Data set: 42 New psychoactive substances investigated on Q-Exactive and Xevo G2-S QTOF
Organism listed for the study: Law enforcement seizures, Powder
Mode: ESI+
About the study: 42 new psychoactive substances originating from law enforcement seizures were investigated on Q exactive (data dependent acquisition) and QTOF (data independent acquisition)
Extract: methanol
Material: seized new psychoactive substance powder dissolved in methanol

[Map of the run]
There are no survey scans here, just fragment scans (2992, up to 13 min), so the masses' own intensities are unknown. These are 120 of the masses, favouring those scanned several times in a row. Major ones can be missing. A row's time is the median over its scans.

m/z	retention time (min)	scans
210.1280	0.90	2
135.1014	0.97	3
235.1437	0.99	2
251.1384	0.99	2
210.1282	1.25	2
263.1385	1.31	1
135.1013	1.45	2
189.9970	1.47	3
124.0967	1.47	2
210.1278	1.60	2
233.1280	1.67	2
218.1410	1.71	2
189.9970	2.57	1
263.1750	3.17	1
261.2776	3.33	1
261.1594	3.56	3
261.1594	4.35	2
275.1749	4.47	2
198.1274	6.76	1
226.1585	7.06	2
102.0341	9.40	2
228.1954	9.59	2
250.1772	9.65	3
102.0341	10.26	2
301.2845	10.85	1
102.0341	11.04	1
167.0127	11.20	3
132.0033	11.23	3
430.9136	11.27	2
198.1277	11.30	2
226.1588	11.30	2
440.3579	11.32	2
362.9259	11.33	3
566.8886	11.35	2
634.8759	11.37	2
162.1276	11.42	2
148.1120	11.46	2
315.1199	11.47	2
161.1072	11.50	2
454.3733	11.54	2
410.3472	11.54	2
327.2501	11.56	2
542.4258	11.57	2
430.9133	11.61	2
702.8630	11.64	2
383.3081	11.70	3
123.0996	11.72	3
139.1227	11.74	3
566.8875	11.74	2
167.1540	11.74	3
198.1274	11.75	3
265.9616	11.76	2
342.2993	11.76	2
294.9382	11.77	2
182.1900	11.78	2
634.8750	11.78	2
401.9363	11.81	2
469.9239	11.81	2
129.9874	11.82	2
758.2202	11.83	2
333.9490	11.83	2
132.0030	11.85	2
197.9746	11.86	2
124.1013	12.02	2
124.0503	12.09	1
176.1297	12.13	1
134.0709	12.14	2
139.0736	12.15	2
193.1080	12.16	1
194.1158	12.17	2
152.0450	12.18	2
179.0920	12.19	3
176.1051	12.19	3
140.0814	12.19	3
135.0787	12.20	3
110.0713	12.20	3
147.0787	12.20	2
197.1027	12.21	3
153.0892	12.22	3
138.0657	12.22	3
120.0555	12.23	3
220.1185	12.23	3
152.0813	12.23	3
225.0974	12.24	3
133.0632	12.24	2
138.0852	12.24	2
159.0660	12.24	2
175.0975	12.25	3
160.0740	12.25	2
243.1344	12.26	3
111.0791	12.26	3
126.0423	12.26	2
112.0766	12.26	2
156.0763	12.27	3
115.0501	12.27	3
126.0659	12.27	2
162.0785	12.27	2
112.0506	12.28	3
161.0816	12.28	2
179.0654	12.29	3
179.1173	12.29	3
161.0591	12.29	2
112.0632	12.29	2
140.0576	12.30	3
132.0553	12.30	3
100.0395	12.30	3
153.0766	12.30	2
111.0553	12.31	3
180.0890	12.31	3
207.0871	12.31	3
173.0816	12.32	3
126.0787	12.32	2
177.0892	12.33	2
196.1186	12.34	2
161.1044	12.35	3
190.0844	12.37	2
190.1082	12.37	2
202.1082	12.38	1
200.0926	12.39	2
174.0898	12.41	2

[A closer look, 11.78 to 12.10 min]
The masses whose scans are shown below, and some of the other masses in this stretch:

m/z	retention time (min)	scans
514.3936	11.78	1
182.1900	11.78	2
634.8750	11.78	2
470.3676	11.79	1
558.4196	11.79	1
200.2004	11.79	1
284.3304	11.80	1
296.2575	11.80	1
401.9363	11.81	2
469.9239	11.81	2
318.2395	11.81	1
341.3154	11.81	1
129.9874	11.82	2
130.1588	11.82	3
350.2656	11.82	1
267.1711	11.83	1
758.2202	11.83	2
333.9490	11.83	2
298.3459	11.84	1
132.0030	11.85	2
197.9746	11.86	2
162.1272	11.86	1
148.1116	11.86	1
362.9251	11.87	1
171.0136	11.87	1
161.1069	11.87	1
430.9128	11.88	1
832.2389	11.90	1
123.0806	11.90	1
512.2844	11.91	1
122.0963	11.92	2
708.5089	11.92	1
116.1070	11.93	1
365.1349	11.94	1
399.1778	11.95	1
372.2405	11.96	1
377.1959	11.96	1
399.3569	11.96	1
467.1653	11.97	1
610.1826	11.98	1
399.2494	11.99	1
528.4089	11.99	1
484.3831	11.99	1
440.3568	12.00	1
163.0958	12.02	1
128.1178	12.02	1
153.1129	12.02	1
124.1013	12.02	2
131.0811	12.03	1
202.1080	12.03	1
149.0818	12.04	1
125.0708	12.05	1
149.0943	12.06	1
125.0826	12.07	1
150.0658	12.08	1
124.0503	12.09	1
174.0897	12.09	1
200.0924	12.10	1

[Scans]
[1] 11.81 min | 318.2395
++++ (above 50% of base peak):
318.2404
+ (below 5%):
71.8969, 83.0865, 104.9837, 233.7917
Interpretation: Tentative composition C18H33NNaO2+. This ion alone may not settle the call.

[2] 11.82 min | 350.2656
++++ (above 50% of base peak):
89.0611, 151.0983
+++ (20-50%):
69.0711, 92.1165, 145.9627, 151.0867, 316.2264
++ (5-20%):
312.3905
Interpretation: Low-mass fragments fit 89.0611 C4H9O2+, 69.0711 C5H9+. Often a marker: 89.0611 (polyethylene glycol unit); isomers are possible.

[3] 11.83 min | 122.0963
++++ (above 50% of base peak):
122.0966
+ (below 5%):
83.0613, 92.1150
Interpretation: The ion is C8H12N+.

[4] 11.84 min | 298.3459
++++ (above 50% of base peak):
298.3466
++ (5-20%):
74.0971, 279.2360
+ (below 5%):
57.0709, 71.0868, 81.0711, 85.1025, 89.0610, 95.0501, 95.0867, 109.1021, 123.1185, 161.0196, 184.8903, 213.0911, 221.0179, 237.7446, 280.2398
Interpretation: Tentative composition C20H44N+.
Peak assignments: 298.3466: C20H44N+ (precursor) | 85.1025: C6H13+ | 74.0971: C4H12N+ | 71.0868: C5H11+ | 57.0709: C4H9+

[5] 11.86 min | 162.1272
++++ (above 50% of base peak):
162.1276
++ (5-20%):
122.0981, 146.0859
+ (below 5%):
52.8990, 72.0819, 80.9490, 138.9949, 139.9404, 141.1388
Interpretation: Low-mass fragments fit 72.0819 C4H10N+.

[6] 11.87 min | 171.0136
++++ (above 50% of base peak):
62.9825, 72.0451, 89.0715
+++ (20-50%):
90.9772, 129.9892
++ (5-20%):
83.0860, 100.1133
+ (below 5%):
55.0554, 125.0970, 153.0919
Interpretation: No annotation.

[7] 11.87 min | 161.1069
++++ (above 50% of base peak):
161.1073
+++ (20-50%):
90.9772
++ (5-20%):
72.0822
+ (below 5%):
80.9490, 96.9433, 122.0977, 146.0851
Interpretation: Tentative composition C10H13N2+.

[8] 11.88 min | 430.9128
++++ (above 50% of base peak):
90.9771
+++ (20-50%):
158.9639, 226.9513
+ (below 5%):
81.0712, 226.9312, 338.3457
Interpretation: Likely salt cluster ion.

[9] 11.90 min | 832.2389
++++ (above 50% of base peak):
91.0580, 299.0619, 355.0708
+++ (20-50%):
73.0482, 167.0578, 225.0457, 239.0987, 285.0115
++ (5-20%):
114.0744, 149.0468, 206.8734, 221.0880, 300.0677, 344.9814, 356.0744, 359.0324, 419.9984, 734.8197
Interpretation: Likely siloxane background ion.

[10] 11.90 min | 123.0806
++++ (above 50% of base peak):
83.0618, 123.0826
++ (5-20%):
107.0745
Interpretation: Tentative composition C8H11O+. This scan alone may not settle the call.

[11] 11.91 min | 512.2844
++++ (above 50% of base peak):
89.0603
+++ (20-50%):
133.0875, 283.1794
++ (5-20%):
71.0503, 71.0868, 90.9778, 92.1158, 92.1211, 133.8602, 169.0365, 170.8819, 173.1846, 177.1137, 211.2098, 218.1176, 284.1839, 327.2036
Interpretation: Low-mass fragments fit 89.0603 C4H9O2+, 71.0868 C5H11+. Often a marker: 89.0603 (polyethylene glycol unit); isomers are possible. Formula candidates: C26H42NO9+, score 0.36; C24H43NNaO9+, score 0.12.

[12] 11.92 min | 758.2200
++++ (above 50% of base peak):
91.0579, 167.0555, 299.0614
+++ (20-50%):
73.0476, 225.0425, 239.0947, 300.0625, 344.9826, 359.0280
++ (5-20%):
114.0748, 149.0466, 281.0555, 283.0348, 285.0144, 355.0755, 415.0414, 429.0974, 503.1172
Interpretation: Likely siloxane background ion.

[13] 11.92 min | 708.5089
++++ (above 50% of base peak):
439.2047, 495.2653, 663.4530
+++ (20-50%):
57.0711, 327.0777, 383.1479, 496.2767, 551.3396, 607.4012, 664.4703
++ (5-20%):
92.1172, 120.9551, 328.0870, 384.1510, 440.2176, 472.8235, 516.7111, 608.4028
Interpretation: Neutral losses: C2H7N to 663.4530. Low-mass fragments fit 57.0711 C4H9+.

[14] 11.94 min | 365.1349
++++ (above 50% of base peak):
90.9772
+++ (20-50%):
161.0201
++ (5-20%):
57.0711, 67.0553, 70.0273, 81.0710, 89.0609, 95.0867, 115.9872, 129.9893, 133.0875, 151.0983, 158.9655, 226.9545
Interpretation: Low-mass fragments fit 95.0867 C7H11+, 89.0609 C4H9O2+, 81.0710 C6H9+, 67.0553 C5H7+, 57.0711 C4H9+.

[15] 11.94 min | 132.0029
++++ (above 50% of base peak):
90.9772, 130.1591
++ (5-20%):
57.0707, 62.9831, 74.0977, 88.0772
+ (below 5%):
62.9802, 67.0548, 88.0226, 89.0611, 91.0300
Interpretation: Unknown.

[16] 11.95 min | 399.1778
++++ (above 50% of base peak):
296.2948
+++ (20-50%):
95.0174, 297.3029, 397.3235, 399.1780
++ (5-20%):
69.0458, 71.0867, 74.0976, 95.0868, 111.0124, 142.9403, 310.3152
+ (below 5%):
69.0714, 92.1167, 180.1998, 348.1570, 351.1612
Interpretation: Low-mass fragments fit 95.0868 C7H11+, 74.0976 C4H12N+, 71.0867 C5H11+, 69.0458 C3H5N2+.

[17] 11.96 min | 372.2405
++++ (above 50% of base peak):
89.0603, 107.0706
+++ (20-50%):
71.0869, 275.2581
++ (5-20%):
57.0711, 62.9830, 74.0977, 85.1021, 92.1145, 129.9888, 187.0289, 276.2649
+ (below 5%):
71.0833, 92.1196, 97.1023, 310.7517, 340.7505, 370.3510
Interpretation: [M+NH4]+ of C16H34O6S; a weak lead is 2-(2-dodecoxyethoxy)ethyl hydrogen sulfate, CCCCCCCCCCCCOCCOCCOS(=O)(=O)O or something close to it. Likely class: Organic sulfuric acids and derivatives.
Peak assignments: 275.2581: C16H35O3+ (H3NO3S lost) | 187.0289: C4H11O6S+ (C12H27N lost) | 107.0706: C4H11O3+ | 89.0603: C4H9O2+ | 85.1021: C6H13+ | 71.0869: C5H11+ | 57.0711: C4H9+

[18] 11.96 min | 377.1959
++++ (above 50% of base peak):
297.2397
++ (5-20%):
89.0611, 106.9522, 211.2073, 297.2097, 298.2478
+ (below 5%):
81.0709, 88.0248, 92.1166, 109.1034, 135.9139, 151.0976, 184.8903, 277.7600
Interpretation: Elutes with scan 17, and the two masses fit one molecule, C16H34O6S, as [M+NH4]+ there and [M+Na]+ here. The ion is then C16H34NaO6S+.
Structure candidates for C16H34O6S [M+Na]+, most likely first: 2-(2-dodecoxyethoxy)ethyl hydrogen sulfate, CCCCCCCCCCCCOCCOCCOS(=O)(=O)O: 0.45 | something else: 0.55
Peak assignments: 297.2397: C16H34NaO3+ (SO3 lost) | 211.2073: C14H27O+ | 89.0611: C4H9O2+

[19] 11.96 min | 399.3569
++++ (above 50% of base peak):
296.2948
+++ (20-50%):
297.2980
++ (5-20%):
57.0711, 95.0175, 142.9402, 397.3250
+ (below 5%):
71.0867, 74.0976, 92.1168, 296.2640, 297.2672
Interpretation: [M+H]+ of C23H46N2O3; a weak lead is pendecamaine, CCCCCCCCCCCCCCCC(=O)NCCC[N+](C)(C)CC(=O)[O-] or something close to it.
Peak assignments: 296.2948: C19H38NO+ (C4H9NO2 lost) | 57.0711: C4H9+

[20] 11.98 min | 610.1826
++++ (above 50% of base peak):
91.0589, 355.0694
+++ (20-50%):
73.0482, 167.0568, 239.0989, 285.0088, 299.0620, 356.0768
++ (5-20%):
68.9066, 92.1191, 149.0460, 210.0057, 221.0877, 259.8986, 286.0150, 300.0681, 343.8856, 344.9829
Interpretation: Likely siloxane background ion.

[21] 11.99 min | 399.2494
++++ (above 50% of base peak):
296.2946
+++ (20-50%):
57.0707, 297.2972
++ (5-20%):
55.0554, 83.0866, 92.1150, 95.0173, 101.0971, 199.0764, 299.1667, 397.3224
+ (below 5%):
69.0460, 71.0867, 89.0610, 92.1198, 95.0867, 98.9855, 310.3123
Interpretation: The ion is C18H40O7P+.

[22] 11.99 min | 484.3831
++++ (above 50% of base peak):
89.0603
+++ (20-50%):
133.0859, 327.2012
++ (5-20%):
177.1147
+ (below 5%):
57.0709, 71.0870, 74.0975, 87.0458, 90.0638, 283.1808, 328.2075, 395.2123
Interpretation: Ion C24H54NO8+, likely [M+NH4]+ of C24H50O8; structure open.
Structure candidates for C24H50O8 [M+NH4]+, most likely first: CCCCCCCCC(C)OCCOCCOCCOCCOCCOCCOCCO (in silico): 0.07 | CCCCCCCCCCOCCOCCOCCOCCOCCOCCOCCO: 0.05 | CCCCCCC(CCC)OCCOCCOCCOCCOCCOCCOCCO: 0.05 | CCCCCC(CCCC)OCCOCCOCCOCCOCCOCCOCCO: 0.04 | CCCCCCCC(CC)OCCOCCOCCOCCOCCOCCOCCO (in silico): 0.03 | something else: 0.76
Peak assignments: 327.2012: C14H31O8+ (C10H23N lost) | 133.0859: C6H13O3+ | 89.0603: C4H9O2+

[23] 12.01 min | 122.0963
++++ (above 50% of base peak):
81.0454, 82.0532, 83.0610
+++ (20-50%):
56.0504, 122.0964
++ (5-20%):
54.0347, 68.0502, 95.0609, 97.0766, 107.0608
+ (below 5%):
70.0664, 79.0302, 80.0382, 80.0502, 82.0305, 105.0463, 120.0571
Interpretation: Ion C8H12N+, likely [M+H]+ of C8H11N; structure open. Much of the strong signal is not assigned to this ion.

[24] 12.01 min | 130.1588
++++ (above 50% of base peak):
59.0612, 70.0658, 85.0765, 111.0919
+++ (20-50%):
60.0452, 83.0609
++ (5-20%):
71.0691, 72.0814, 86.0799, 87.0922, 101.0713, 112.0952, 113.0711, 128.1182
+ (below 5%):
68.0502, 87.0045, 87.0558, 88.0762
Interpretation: Tentative composition C8H20N+. Much of the strong signal is not assigned to this ion.

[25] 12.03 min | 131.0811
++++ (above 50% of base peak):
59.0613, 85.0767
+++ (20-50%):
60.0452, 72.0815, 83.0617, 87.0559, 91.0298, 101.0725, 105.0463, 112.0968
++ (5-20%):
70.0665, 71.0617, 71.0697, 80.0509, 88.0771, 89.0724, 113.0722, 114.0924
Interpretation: Ion C5H11N2O2+, likely [M+H]+ of C5H10N2O2; structure open.
Peak assignments: 113.0722: C5H9N2O+ (H2O lost) | 101.0725: C4H9N2O+ (CH2O lost) | 89.0724: C3H9N2O+ (C2H2O lost) | 88.0771: C4H10NO+ (HNCO lost) | 87.0559: C3H7N2O+ (C2H4O lost) | 85.0767: C4H9N2+ (CH2O2 lost) | 83.0617: C4H7N2+ (CH4O2 lost) | 72.0815: C4H10N+ (CHNO2 lost) | 71.0617: C3H7N2+ (C2H4O2 lost) | 70.0665: C4H8N+ (CH3NO2 lost) | 60.0452: C2H6NO+ (C3H5NO lost) | 59.0613: C2H7N2+ (C3H4O2 lost)

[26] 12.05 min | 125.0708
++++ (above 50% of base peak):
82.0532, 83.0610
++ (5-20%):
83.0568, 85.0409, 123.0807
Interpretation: Ion C6H9N2O+, likely [M+H]+ of C6H8N2O; structure open.
Structure candidates for C6H8N2O [M+H]+, most likely first: 2-Methoxy-6-methylpyrazine, COc1cncc(C)n1: 0.14 | 2-(2H-pyrazin-1-yl)acetaldehyde, O=CCN1C=CN=CC1: 0.06 | 1-(1,4-dihydropyrazin-2-yl)ethanone, CC(=O)C1=CNC=CN1: 0.05 | something else: 0.75
Peak assignments: 85.0409: C3H5N2O+ (C3H4 lost) | 83.0610: C4H7N2+ (C2H2O lost)

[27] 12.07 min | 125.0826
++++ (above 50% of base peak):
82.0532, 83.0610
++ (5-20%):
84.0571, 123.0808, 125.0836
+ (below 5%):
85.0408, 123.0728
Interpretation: Ion C5H9N4+, likely [M+H]+ of C5H8N4; structure open.
Peak assignments: 83.0610: C4H7N2+ (CH2N2 lost)

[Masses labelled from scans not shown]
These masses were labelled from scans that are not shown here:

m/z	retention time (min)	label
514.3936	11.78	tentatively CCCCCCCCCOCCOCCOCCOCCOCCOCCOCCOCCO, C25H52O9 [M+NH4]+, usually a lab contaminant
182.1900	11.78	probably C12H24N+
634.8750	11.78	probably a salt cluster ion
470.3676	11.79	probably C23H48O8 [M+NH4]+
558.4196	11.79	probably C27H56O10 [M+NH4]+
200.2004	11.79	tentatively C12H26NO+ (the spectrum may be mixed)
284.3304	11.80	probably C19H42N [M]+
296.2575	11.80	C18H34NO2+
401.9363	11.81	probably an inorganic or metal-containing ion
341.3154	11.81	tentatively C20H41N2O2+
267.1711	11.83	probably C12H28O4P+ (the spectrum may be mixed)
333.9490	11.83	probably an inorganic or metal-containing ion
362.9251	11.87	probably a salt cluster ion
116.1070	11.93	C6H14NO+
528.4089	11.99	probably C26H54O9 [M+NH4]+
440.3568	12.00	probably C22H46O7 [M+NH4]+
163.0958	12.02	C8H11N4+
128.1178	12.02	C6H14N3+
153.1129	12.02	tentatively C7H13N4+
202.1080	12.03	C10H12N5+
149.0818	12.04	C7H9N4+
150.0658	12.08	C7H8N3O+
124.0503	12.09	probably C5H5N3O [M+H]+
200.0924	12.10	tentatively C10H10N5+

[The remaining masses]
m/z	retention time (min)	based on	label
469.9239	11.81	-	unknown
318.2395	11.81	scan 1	tentatively C18H33NNaO2+
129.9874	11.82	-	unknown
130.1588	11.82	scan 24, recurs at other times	tentatively C8H20N+ (the spectrum may be mixed) (perhaps background, or a peak's tail)
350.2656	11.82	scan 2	unknown
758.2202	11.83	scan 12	probably a siloxane background ion
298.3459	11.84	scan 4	tentatively C20H44N+
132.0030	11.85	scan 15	unknown
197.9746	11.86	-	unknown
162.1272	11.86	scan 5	unknown
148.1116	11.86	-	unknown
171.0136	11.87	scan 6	unknown
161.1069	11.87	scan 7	tentatively C10H13N2+
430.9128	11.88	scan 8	probably a salt cluster ion
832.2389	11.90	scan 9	probably a siloxane background ion
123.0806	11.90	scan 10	tentatively C8H11O+
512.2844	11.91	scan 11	unknown
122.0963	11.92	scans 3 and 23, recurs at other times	probably C8H11N [M+H]+ (the spectrum may be mixed) (perhaps background, or a peak's tail)
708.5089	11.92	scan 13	unknown
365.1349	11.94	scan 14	unknown
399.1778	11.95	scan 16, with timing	probably [M+2Na-H]+ of the molecule that gives 372.2405 (tentatively 2-(2-dodecoxyethoxy)ethyl hydrogen sulfate or an isomer), usually a lab contaminant
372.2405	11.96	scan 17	tentatively 2-(2-dodecoxyethoxy)ethyl hydrogen sulfate or an isomer, C16H34O6S [M+NH4]+, usually a lab contaminant
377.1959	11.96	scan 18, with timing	probably [M+Na]+ of the molecule that gives 372.2405 (tentatively 2-(2-dodecoxyethoxy)ethyl hydrogen sulfate or an isomer), usually a lab contaminant
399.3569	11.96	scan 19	tentatively pendecamaine or an isomer, C23H46N2O3 [M+H]+, usually a lab contaminant
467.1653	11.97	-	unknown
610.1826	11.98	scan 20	probably a siloxane background ion
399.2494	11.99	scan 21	probably C18H40O7P+
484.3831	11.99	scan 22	probably C24H50O8 [M+NH4]+
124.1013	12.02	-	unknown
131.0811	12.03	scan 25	probably C5H10N2O2 [M+H]+
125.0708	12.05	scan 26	probably C6H8N2O [M+H]+
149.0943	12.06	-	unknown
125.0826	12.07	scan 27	probably C5H8N4 [M+H]+
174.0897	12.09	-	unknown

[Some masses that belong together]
- At 11.96 min, 3 masses probably come from one molecule, tentatively 2-(2-dodecoxyethoxy)ethyl hydrogen sulfate or an isomer (C16H34O6S), usually a lab contaminant: 372.2405 [M+NH4]+, 377.1959 [M+Na]+ and 399.1778 [M+2Na-H]+.